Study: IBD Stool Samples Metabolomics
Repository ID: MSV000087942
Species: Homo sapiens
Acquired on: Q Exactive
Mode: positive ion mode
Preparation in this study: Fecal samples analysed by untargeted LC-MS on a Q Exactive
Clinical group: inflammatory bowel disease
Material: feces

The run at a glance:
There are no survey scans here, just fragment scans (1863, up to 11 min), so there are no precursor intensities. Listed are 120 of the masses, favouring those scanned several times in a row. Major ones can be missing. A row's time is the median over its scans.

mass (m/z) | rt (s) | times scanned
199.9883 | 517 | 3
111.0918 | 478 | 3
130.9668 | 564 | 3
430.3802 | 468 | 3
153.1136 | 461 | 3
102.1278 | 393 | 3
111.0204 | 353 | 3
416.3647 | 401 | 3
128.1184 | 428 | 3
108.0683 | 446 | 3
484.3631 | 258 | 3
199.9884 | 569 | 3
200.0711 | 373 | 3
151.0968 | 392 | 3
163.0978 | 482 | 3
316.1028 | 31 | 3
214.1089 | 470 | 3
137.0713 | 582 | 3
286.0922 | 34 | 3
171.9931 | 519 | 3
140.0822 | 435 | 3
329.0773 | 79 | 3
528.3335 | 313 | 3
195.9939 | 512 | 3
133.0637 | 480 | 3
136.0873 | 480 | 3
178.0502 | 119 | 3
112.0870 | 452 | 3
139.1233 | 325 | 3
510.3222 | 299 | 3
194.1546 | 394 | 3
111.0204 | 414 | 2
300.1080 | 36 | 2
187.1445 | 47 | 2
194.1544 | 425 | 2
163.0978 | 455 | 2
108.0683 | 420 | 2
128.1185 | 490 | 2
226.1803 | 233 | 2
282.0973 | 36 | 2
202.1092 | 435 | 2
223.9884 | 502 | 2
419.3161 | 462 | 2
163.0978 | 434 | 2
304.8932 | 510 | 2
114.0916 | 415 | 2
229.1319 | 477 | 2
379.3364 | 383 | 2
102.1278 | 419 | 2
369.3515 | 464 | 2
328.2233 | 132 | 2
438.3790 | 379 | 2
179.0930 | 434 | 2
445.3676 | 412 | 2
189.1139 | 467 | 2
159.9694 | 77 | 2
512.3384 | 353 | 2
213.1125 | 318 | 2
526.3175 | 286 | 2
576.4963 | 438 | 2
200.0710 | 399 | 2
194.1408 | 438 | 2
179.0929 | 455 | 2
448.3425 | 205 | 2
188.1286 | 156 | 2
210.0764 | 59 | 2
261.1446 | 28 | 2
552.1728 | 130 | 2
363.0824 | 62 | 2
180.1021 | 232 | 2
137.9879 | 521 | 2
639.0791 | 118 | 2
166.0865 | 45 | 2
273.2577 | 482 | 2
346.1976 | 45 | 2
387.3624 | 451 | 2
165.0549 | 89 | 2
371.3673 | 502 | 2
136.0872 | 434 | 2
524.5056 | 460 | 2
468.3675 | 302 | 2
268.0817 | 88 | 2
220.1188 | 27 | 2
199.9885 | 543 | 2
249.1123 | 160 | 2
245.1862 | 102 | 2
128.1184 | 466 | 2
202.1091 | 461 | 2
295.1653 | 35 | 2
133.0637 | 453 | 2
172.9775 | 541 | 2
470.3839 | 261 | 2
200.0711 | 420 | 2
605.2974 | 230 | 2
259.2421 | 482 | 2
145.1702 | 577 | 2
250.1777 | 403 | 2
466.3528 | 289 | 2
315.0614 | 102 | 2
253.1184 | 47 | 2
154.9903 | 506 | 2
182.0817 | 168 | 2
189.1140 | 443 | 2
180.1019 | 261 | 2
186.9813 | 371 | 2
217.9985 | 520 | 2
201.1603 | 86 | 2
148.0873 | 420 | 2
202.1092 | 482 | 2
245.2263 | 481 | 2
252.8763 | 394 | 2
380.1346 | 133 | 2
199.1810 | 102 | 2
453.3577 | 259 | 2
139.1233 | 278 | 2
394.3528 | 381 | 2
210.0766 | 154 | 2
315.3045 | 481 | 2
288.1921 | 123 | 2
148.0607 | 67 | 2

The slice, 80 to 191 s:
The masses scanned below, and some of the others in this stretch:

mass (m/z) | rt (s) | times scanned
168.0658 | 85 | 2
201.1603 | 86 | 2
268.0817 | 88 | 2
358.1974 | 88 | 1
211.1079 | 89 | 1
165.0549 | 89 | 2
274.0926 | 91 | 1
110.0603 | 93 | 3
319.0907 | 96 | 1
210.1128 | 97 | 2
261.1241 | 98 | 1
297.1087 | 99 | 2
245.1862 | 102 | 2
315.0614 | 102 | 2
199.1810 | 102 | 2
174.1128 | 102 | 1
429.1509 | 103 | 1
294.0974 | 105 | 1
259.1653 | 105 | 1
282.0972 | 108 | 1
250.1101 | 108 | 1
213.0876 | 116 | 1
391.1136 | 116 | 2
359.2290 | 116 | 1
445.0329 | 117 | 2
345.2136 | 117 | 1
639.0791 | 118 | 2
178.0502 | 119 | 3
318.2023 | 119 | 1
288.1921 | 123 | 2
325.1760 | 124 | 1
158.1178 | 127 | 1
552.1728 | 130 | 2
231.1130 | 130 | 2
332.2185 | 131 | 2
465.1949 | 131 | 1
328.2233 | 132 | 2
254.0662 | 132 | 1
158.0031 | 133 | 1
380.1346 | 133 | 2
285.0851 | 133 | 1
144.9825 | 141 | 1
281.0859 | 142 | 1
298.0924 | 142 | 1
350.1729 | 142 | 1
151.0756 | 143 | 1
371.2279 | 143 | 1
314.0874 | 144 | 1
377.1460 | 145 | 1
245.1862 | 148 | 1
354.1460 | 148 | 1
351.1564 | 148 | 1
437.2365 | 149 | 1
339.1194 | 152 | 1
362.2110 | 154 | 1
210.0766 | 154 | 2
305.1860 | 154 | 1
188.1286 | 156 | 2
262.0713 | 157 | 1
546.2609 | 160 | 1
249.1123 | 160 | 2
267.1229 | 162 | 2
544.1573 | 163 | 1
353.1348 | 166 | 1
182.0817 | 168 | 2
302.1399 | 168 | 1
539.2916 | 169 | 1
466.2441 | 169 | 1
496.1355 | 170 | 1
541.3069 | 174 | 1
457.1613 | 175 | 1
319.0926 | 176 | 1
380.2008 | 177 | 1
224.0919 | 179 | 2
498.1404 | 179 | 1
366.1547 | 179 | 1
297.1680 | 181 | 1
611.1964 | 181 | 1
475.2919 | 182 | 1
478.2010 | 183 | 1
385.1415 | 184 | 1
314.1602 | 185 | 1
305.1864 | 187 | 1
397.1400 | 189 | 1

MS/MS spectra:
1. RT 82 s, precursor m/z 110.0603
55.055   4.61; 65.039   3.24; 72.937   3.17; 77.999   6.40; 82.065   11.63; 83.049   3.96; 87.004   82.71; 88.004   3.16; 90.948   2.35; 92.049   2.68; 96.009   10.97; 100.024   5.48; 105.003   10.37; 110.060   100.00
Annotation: Ion formula probably C6H8NO+. A better scan would help confirm this.

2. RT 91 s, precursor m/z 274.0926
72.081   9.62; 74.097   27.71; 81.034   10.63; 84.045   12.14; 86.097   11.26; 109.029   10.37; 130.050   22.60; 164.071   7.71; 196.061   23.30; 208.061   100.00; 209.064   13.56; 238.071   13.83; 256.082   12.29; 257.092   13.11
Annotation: The ion is C11H16NO7+. Confidence 1.00. Likely class: Carboxylic acids and derivatives.
Assigned peaks:
  256.082 C11H14NO6+ (H2O lost)
  238.071 C11H12NO5+ (2 H2O lost)
  208.061 C10H10NO4+
  196.061 C9H10NO4+ (C2H6O3 lost)
  164.071 C9H10NO2+
  130.050 C5H8NO3+
  109.029 C6H5O2+
  86.097 C5H12N+
  84.045 C4H6NO+
  81.034 C5H5O+
  74.097 C4H12N+
  72.081 C4H10N+
Ranked candidates:
  O=CC(OC(=O)C1CCC(=O)N1)C(O)C(O)C(O)CO as [M+H-H2O]+ (in silico): 13%
  NC(CCC(=O)O)C(=O)OC(C=O)C(O)C(O)C(O)CO as [M+H-2H2O]+: 6%
  NC(CCC(=O)OCC(=O)C(O)C(O)C(O)CO)C(=O)O as [M+H-2H2O]+: 3%
  not listed: 78%

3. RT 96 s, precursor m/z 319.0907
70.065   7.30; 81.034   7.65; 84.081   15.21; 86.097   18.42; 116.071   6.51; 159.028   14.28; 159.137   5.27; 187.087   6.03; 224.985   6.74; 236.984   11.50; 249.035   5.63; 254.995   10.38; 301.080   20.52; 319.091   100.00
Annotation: Likely formula C13H16N2O6 ([M+Na]+, ion C13H16N2NaO6+). Another ion of the same compound would help confirm this. Confidence 0.90.
Assigned peaks:
  319.091 C13H16N2NaO6+ precursor
  301.080 C13H14N2NaO5+ (H2O lost)
  187.087 C11H11N2O+
  116.071 C5H10NO2+
  86.097 C5H12N+
  84.081 C5H10N+
  81.034 C5H5O+
  70.065 C4H8N+

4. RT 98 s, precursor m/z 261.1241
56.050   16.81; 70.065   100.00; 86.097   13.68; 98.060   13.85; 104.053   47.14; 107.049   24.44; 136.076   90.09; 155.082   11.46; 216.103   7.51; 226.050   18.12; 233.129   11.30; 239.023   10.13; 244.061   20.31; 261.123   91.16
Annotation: [M+H]+ of C14H16N2O3: cyclo(tyrosyl-prolyl), O=C1NC(Cc2ccc(O)cc2)C(=O)N2CCCC12, or an isomer much like it. Confidence 0.96. Likely class: Carboxylic acids and derivatives.
Assigned peaks:
  261.123 C14H17N2O3+ precursor
  233.129 C13H17N2O2+ (CO lost)
  216.103 C13H14NO2+ (CH3NO lost)
  155.082 C7H11N2O2+
  136.076 C8H10NO+
  107.049 C7H7O+
  98.060 C5H8NO+
  86.097 C5H12N+
  70.065 C4H8N+
  56.050 C3H6N+

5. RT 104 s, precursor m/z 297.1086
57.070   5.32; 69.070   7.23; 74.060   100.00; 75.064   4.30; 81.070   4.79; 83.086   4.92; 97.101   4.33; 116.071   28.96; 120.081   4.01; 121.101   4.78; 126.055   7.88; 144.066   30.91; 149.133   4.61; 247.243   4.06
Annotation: Elutes with scan 3, and together they fit one molecule, C13H16N2O6, as [M+Na]+ there and [M+H]+ here. That would make the ion C13H17N2O6+.
Assigned peaks:
  149.133 C11H17+
  144.066 C6H10NO3+
  126.055 C6H8NO2+
  121.101 C9H13+
  120.081 C8H10N+
  116.071 C5H10NO2+
  97.101 C7H13+
  83.086 C6H11+
  81.070 C6H9+
  74.060 C3H8NO+
  69.070 C5H9+
  57.070 C4H9+

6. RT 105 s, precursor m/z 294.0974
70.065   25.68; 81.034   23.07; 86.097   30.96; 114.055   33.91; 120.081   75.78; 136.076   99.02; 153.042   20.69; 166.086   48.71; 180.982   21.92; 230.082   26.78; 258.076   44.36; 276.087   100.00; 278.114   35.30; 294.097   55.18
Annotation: Likely formula C14H15NO6 ([M+H]+, ion C14H16NO6+). Confidence 0.83. Likely class: Carboxylic acids and derivatives.
Assigned peaks:
  294.097 C14H16NO6+ precursor
  276.087 C14H14NO5+ (H2O lost)
  258.076 C14H12NO4+ (2 H2O lost)
  230.082 C13H12NO3+ (CH2O2 + H2O lost)
  166.086 C9H12NO2+
  153.042 C7H7NO3+•
  136.076 C8H10NO+
  120.081 C8H10N+
  114.055 C5H8NO2+
  81.034 C5H5O+
  70.065 C4H8N+

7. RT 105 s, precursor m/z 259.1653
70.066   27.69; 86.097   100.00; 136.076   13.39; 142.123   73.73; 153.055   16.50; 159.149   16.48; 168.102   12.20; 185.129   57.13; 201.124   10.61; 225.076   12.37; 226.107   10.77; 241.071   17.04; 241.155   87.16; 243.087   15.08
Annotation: Likely formula C12H22N2O4 ([M+H]+, ion C12H23N2O4+). Confidence 0.92. Likely class: Carboxylic acids and derivatives.
Assigned peaks:
  241.155 C12H21N2O3+ (H2O lost)
  201.124 C9H17N2O3+ (C3H6O lost)
  185.129 C9H17N2O2+ (C3H6O2 lost)
  168.102 C9H14NO2+ (C3H9NO2 lost)
  159.149 C8H19N2O+
  142.123 C8H16NO+
  136.076 C8H10NO+
  86.097 C5H12N+
  70.066 C4H8N+
Ranked candidates for C12H22N2O4 [M+H]+:
  CCC(=O)NCCCCCNC(=O)CCC(=O)O (in silico): 18%
  not listed: 82%

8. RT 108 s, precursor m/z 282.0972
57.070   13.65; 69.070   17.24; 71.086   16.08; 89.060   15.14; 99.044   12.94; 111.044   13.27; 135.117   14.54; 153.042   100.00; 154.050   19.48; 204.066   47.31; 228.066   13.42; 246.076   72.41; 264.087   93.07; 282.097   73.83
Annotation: Likely formula C13H15NO6 ([M+H]+, ion C13H16NO6+). Confidence 0.83.
Assigned peaks:
  282.097 C13H16NO6+ precursor
  264.087 C13H14NO5+ (H2O lost)
  246.076 C13H12NO4+ (2 H2O lost)
  228.066 C13H10NO3+ (3 H2O lost)
  204.066 C11H10NO3+ (C2H6O3 lost)
  154.050 C7H8NO3+
  153.042 C7H7NO3+•
  135.117 C10H15+
  111.044 C6H7O2+
  99.044 C5H7O2+
  89.060 C4H9O2+
  71.086 C5H11+
  69.070 C5H9+
  57.070 C4H9+

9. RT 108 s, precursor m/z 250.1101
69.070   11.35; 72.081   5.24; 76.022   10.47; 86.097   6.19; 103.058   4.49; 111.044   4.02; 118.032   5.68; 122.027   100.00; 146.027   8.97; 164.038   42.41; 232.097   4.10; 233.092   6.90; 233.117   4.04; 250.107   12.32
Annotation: Likely formula C10H19NO4S ([M+H]+, ion C10H20NO4S+). Confidence 0.94. Likely class: Carboxylic acids and derivatives.
Assigned peaks:
  164.038 C5H10NO3S+ (C5H10O lost)
  146.027 C5H8NO2S+
  122.027 C3H8NO2S+
  118.032 C4H8NOS+
  111.044 C6H7O2+
  103.058 C5H11S+
  86.097 C5H12N+
  76.022 C2H6NS+
  72.081 C4H10N+
  69.070 C5H9+
Ranked candidates for C10H19NO4S [M+H]+:
  N-acetylfelinine*, CC(=O)NC(CSC(C)(C)CCO)C(=O)O: 17%
  CC(=O)NC(CSCCC(C)(C)O)C(=O)O: 4%
  not listed: 79%

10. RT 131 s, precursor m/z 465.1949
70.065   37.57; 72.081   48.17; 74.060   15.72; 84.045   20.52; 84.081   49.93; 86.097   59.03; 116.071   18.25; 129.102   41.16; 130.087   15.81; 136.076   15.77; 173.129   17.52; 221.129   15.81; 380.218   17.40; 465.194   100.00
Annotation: Low-mass fragments fit 173.129 C8H17N2O2+, 136.076 C8H10NO+, 130.087 C6H12NO2+, 129.102 C6H13N2O+, 116.071 C5H10NO2+, 86.097 C5H12N+, 84.081 C5H10N+, 84.045 C4H6NO+, 74.060 C3H8NO+, 72.081 C4H10N+, 70.065 C4H8N+. Commonly read as 136.076 (tyrosine immonium), 86.097 (leucine or isoleucine immonium), 84.081 (lysine or pipecolate immonium), though other structures fit. Formula candidates: C16H29N6O10+ 0.11. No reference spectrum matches.

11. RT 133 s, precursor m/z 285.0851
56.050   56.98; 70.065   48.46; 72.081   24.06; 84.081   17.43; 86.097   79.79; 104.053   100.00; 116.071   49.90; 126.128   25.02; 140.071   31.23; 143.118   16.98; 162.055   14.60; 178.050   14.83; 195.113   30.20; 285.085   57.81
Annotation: Low-mass fragments fit 143.118 C7H15N2O+, 140.071 C7H10NO2+, 116.071 C5H10NO2+, 86.097 C5H12N+, 84.081 C5H10N+, 72.081 C4H10N+, 70.065 C4H8N+, 56.050 C3H6N+. Commonly read as 86.097 (leucine or isoleucine immonium), 84.081 (lysine or pipecolate immonium), 70.065 (proline immonium), though other structures fit. Formula: undetermined. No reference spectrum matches.

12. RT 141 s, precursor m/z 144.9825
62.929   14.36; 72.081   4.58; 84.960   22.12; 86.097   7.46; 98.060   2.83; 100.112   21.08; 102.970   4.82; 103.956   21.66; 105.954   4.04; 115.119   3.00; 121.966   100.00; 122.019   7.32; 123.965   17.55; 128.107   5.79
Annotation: Reads as inorganic or metal-containing ion. Confidence 0.80.

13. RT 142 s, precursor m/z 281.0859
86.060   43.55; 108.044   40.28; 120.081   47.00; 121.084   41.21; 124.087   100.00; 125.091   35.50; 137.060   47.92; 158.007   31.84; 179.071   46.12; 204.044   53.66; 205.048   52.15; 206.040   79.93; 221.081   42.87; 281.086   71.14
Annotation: Low-mass fragments fit 137.060 C8H9O2+, 124.087 C6H10N3+, 86.060 C4H8NO+. Formula: undetermined. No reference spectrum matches.

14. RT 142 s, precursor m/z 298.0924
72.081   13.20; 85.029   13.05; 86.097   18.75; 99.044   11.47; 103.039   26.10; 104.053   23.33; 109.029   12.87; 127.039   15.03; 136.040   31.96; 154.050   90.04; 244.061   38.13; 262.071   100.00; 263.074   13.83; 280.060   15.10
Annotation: Likely formula C13H15NO7 ([M+H]+, ion C13H16NO7+). Confidence 1.00.
Assigned peaks:
  262.071 C13H12NO5+ (2 H2O lost)
  244.061 C13H10NO4+ (3 H2O lost)
  154.050 C7H8NO3+
  136.040 C7H6NO2+
  127.039 C6H7O3+
  109.029 C6H5O2+
  103.039 C4H7O3+
  99.044 C5H7O2+
  86.097 C5H12N+
  85.029 C4H5O2+
  72.081 C4H10N+

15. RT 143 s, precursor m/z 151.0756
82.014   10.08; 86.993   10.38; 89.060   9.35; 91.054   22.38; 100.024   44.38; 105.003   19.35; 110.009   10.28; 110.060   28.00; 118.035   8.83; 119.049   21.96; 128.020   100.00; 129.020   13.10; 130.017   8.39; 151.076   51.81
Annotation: The ion is C9H11O2+. Another ion of the same compound would help confirm this. Much of the strong signal is not assigned to this ion.

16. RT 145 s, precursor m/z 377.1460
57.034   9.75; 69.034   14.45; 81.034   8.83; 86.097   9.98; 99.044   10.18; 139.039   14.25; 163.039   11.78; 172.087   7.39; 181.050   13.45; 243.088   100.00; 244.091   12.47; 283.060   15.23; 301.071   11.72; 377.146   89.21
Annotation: Level 3: C17H20N4O6 | [M+H]+ | Riboflavin or isomer | Cc1cc2nc3c(=O)[nH]c(=O)nc-3n(CC(O)C(O)C(O)CO)c2cc1C. (Organoheterocyclic compounds > Pteridines and derivatives).
Assigned peaks:
  377.146 C17H21N4O6+ precursor
  172.087 C10H10N3+
  99.044 C5H7O2+
  81.034 C5H5O+
  69.034 C4H5O+
  57.034 C3H5O+

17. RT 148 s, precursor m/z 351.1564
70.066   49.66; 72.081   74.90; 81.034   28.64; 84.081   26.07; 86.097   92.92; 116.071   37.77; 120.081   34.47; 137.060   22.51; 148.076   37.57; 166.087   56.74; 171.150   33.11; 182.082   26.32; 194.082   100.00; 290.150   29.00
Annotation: Neutral losses: C8H13NO5 to 148.076. Low-mass fragments fit 171.150 C9H19N2O+, 137.060 C8H9O2+, 120.081 C8H10N+, 116.071 C5H10NO2+, 86.097 C5H12N+, 84.081 C5H10N+, 81.034 C5H5O+, 72.081 C4H10N+, 70.066 C4H8N+. Commonly read as 120.081 (phenylalanine immonium), 86.097 (leucine or isoleucine immonium), 84.081 (lysine or pipecolate immonium), though other structures fit. Formula candidates: C17H23N2O6+ 0.12. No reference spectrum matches.

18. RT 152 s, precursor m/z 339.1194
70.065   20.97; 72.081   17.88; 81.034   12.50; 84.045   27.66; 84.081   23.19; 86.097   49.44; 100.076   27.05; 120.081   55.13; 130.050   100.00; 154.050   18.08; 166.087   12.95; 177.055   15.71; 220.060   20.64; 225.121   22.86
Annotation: Low-mass fragments fit 154.050 C7H8NO3+, 130.050 C5H8NO3+, 120.081 C8H10N+, 100.076 C5H10NO+, 86.097 C5H12N+, 84.081 C5H10N+, 84.045 C4H6NO+, 81.034 C5H5O+, 72.081 C4H10N+, 70.065 C4H8N+. Commonly read as 120.081 (phenylalanine immonium), 86.097 (leucine or isoleucine immonium), 84.081 (lysine or pipecolate immonium), though other structures fit. Formula candidates: C15H19N2O7+ 0.32. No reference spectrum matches.

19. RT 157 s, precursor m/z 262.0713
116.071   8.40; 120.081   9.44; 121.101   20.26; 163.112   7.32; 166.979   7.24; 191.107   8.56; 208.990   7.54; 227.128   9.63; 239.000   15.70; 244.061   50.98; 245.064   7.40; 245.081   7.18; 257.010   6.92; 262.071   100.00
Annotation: Likely formula C13H11NO5 ([M+H]+, ion C13H12NO5+).

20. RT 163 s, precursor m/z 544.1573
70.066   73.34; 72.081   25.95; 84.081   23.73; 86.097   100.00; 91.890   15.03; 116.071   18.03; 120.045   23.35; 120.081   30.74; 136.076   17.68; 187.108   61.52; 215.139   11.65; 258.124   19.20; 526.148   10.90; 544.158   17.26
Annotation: Neutral losses: H2O to 526.148. Low-mass fragments fit 136.076 C8H10NO+, 120.081 C8H10N+, 116.071 C5H10NO2+, 86.097 C5H12N+, 84.081 C5H10N+, 72.081 C4H10N+, 70.066 C4H8N+. Commonly read as 136.076 (tyrosine immonium), 120.081 (phenylalanine immonium), 86.097 (leucine or isoleucine immonium), though other structures fit. Formula candidates: C25H26N3O11+ 0.19. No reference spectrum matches.

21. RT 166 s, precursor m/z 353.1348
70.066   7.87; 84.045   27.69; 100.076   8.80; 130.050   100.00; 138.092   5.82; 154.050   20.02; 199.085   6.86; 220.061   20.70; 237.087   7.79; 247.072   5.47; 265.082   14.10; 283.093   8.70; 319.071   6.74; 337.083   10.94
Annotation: Formula candidates: C16H21N2O7+ 0.52. If right, neutral C16H20N2O7, [M+H]+. If C16H21N2O7+: assigned ions: 283.093 C12H15N2O6+, 265.082 C12H13N2O5+, 247.072 C12H11N2O4+, 237.087 C11H13N2O4+, 220.061 C11H10NO4+, 154.050 C7H8NO3+, 138.092 C8H12NO+, 130.050 C5H8NO3+, 100.076 C5H10NO+, 84.045 C4H6NO+, 70.066 C4H8N+. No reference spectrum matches.

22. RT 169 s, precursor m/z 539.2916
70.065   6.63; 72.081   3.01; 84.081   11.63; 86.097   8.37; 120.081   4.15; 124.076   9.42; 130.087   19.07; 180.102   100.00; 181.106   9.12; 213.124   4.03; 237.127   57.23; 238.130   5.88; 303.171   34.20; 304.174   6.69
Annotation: Low-mass fragments fit 130.087 C6H12NO2+, 124.076 C7H10NO+, 86.097 C5H12N+, 84.081 C5H10N+, 70.065 C4H8N+. Formula: undetermined. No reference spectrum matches.

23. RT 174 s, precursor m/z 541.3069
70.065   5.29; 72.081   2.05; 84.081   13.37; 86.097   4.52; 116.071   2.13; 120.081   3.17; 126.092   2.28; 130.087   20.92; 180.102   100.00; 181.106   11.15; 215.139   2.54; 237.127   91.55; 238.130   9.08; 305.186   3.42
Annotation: Low-mass fragments fit 130.087 C6H12NO2+, 84.081 C5H10N+, 70.065 C4H8N+. Formula: undetermined. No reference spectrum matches.

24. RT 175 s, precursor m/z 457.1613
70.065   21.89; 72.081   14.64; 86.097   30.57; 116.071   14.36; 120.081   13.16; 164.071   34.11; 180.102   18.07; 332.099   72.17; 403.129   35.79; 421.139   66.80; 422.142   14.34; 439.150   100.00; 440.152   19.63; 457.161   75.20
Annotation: Neutral losses: 2 H2O to 421.139, 3 H2O to 403.129. Low-mass fragments fit 120.081 C8H10N+, 116.071 C5H10NO2+, 86.097 C5H12N+, 72.081 C4H10N+, 70.065 C4H8N+. Commonly read as 86.097 (leucine or isoleucine immonium), 70.065 (proline immonium), though other structures fit. Formula: undetermined. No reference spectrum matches.

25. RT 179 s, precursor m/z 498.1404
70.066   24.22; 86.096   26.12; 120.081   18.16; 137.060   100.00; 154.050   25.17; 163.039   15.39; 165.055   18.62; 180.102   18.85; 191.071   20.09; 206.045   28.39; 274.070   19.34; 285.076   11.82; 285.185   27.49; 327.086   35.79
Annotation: Formula candidates: C25H24NO10+ 0.73. If C25H24NO10+: fragments: 327.086 C18H15O6+, 285.076 C16H13O5+, 274.070 C14H12NO5+, 206.045 C10H8NO4+, 191.071 C11H11O3+, 180.102 C10H14NO2+, 165.055 C9H9O3+, 163.039 C9H7O3+, 154.050 C7H8NO3+, 137.060 C8H9O2+. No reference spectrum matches.

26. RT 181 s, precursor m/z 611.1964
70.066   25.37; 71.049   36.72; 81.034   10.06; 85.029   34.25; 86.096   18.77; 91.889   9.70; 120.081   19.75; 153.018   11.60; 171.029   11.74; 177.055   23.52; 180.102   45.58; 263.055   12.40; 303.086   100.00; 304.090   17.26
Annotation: Low-mass fragments fit 120.081 C8H10N+, 86.096 C5H12N+, 85.029 C4H5O2+, 81.034 C5H5O+, 71.049 C4H7O+, 70.066 C4H8N+. Commonly read as 120.081 (phenylalanine immonium), 86.096 (leucine or isoleucine immonium), 70.066 (proline immonium), though other structures fit. Formula: undetermined. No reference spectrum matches.

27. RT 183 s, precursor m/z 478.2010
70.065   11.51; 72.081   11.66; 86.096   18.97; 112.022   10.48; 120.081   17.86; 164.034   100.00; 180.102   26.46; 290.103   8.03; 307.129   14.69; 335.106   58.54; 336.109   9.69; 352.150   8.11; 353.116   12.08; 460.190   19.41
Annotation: Likely formula C23H31N3O6S ([M+H]+, ion C23H32N3O6S+). Confidence 0.80.
Assigned peaks:
  460.190 C23H30N3O5S+ (H2O lost)
  353.116 C16H21N2O5S+
  352.150 C16H22N3O6+
  335.106 C16H19N2O4S+
  307.129 C15H19N2O5+
  290.103 C15H16NO5+
  180.102 C10H14NO2+
  164.034 C8H6NO3+
  120.081 C8H10N+
  112.022 C5H6NS+
  86.096 C5H12N+
  72.081 C4H10N+
  70.065 C4H8N+
Ranked candidates for C23H31N3O6S [M+H]+:
  O=C1CCCc2cc(S(=O)(=O)N3CCC(C(=O)N4CCC5(CC4)OCCO5)CC3)ccc2N1: 7%
  CCOc1cc2[nH]c(=S)n(CCCC(=O)N3CCC4(CC3)OCCO4)c(=O)c2cc1OCC: 6%
  CCOC(=O)c1[nH]c(CN2CCN(S(=O)(=O)c3ccc(C)cc3)CC2)c(C(=O)OCC)c1C: 4%
  not listed: 83%

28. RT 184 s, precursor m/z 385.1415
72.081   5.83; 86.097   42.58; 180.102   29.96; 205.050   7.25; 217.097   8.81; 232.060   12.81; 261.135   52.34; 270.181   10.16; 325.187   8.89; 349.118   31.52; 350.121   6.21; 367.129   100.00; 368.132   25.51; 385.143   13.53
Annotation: Low-mass fragments fit 86.097 C5H12N+, 72.081 C4H10N+. Commonly read as 86.097 (leucine or isoleucine immonium), though other structures fit. Formula: undetermined. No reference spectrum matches.

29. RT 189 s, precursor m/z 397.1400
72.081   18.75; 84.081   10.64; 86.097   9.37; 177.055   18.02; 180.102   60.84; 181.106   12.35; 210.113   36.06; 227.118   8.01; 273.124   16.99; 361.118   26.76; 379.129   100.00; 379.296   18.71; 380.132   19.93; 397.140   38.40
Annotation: Ion formula probably C21H21N2O6+. Confidence 0.84.
Assigned peaks:
  397.140 C21H21N2O6+ precursor
  379.129 C21H19N2O5+ (H2O lost)
  361.118 C21H17N2O4+ (2 H2O lost)
  273.124 C15H17N2O3+
  227.118 C14H15N2O+
  210.113 C11H16NO3+
  180.102 C10H14NO2+
  177.055 C10H9O3+
  86.097 C5H12N+
  84.081 C5H10N+
  72.081 C4H10N+

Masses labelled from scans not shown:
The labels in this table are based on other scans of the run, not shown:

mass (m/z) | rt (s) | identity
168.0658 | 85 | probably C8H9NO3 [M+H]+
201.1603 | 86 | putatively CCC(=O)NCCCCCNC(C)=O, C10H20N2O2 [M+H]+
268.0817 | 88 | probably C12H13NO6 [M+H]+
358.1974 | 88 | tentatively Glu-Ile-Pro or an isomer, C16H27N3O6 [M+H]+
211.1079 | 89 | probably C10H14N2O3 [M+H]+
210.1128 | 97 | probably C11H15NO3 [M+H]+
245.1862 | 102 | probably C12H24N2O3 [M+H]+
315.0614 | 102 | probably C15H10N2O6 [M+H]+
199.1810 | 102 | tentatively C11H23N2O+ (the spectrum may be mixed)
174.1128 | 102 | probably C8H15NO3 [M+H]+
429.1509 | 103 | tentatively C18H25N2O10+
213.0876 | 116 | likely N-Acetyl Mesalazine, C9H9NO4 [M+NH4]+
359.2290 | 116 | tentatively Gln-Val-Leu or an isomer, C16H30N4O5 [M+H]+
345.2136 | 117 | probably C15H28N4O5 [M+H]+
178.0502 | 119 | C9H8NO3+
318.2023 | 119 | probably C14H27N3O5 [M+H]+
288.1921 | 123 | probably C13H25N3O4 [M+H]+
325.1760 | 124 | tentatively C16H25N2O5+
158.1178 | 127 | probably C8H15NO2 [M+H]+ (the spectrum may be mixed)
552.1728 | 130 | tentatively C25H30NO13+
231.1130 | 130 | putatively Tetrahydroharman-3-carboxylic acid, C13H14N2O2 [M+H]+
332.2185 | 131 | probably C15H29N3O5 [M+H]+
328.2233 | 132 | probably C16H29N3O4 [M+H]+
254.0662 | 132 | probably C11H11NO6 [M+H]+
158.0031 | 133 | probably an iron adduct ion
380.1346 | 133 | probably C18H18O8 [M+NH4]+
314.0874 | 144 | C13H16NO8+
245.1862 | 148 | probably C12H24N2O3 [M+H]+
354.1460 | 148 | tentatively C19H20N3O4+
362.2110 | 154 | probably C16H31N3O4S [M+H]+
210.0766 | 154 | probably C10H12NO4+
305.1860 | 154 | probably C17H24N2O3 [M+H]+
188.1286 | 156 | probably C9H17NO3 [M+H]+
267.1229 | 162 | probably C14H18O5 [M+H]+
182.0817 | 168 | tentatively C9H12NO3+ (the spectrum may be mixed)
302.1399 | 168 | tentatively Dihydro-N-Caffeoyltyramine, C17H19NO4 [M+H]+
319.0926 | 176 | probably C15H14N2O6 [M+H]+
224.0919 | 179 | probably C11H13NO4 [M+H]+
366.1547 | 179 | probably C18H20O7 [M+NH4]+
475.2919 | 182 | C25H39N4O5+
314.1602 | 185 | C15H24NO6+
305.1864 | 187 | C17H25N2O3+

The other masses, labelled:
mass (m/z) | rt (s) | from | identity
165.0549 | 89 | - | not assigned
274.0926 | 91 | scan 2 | C11H16NO7+
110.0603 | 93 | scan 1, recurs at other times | tentatively C6H8NO+ (perhaps background, or a peak's tail)
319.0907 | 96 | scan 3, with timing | probably [M+Na]+ of the molecule that gives 297.1087 (C13H16N2O6)
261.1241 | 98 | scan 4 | cyclo(tyrosyl-prolyl) or an isomer, C14H16N2O3 [M+H]+
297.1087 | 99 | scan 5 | probably C13H16N2O6 [M+H]+
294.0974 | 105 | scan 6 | probably C14H15NO6 [M+H]+
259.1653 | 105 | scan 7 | probably C12H22N2O4 [M+H]+
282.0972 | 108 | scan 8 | probably C13H15NO6 [M+H]+
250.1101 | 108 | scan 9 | probably C10H19NO4S [M+H]+
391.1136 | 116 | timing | probably [2M+H]+ of the molecule that gives 213.0876 (likely N-Acetyl Mesalazine)
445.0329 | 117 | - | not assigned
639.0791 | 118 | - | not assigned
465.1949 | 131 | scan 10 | not assigned
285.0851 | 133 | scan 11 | not assigned
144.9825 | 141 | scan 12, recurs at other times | probably an inorganic or metal-containing ion (perhaps background, or a peak's tail)
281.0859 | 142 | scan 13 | not assigned
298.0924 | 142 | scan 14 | probably C13H15NO7 [M+H]+
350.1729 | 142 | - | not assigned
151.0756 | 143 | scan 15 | probably C9H11O2+ (the spectrum may be mixed)
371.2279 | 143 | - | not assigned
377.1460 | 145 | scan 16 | tentatively Riboflavin or an isomer, C17H20N4O6 [M+H]+
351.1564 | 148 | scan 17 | not assigned
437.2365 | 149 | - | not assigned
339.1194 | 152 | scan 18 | not assigned
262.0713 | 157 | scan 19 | probably C13H11NO5 [M+H]+
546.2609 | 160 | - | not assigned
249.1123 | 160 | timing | probably [M+H-H2O]+ of the molecule that gives 267.1229 (C14H18O5)
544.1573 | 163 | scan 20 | not assigned
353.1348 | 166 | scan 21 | not assigned
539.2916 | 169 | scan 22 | not assigned
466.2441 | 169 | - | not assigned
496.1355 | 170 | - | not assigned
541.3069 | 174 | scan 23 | not assigned
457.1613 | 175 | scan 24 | not assigned
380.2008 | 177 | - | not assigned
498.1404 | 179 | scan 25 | not assigned
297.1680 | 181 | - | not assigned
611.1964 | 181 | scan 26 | not assigned
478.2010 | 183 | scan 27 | probably C23H31N3O6S [M+H]+
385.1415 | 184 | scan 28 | not assigned
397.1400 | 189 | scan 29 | tentatively C21H21N2O6+

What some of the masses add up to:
- At 99 s, 2 masses probably come from one molecule, C13H16N2O6: 297.1087 [M+H]+ and 319.0907 [M+Na]+.
- At 116 s, 2 masses probably come from one molecule, likely N-Acetyl Mesalazine (C9H9NO4): 213.0876 [M+NH4]+ and 391.1136 [2M+H]+.
- At 162 s, 2 masses probably come from one molecule, C14H18O5: 267.1229 [M+H]+ and 249.1123 [M+H-H2O]+.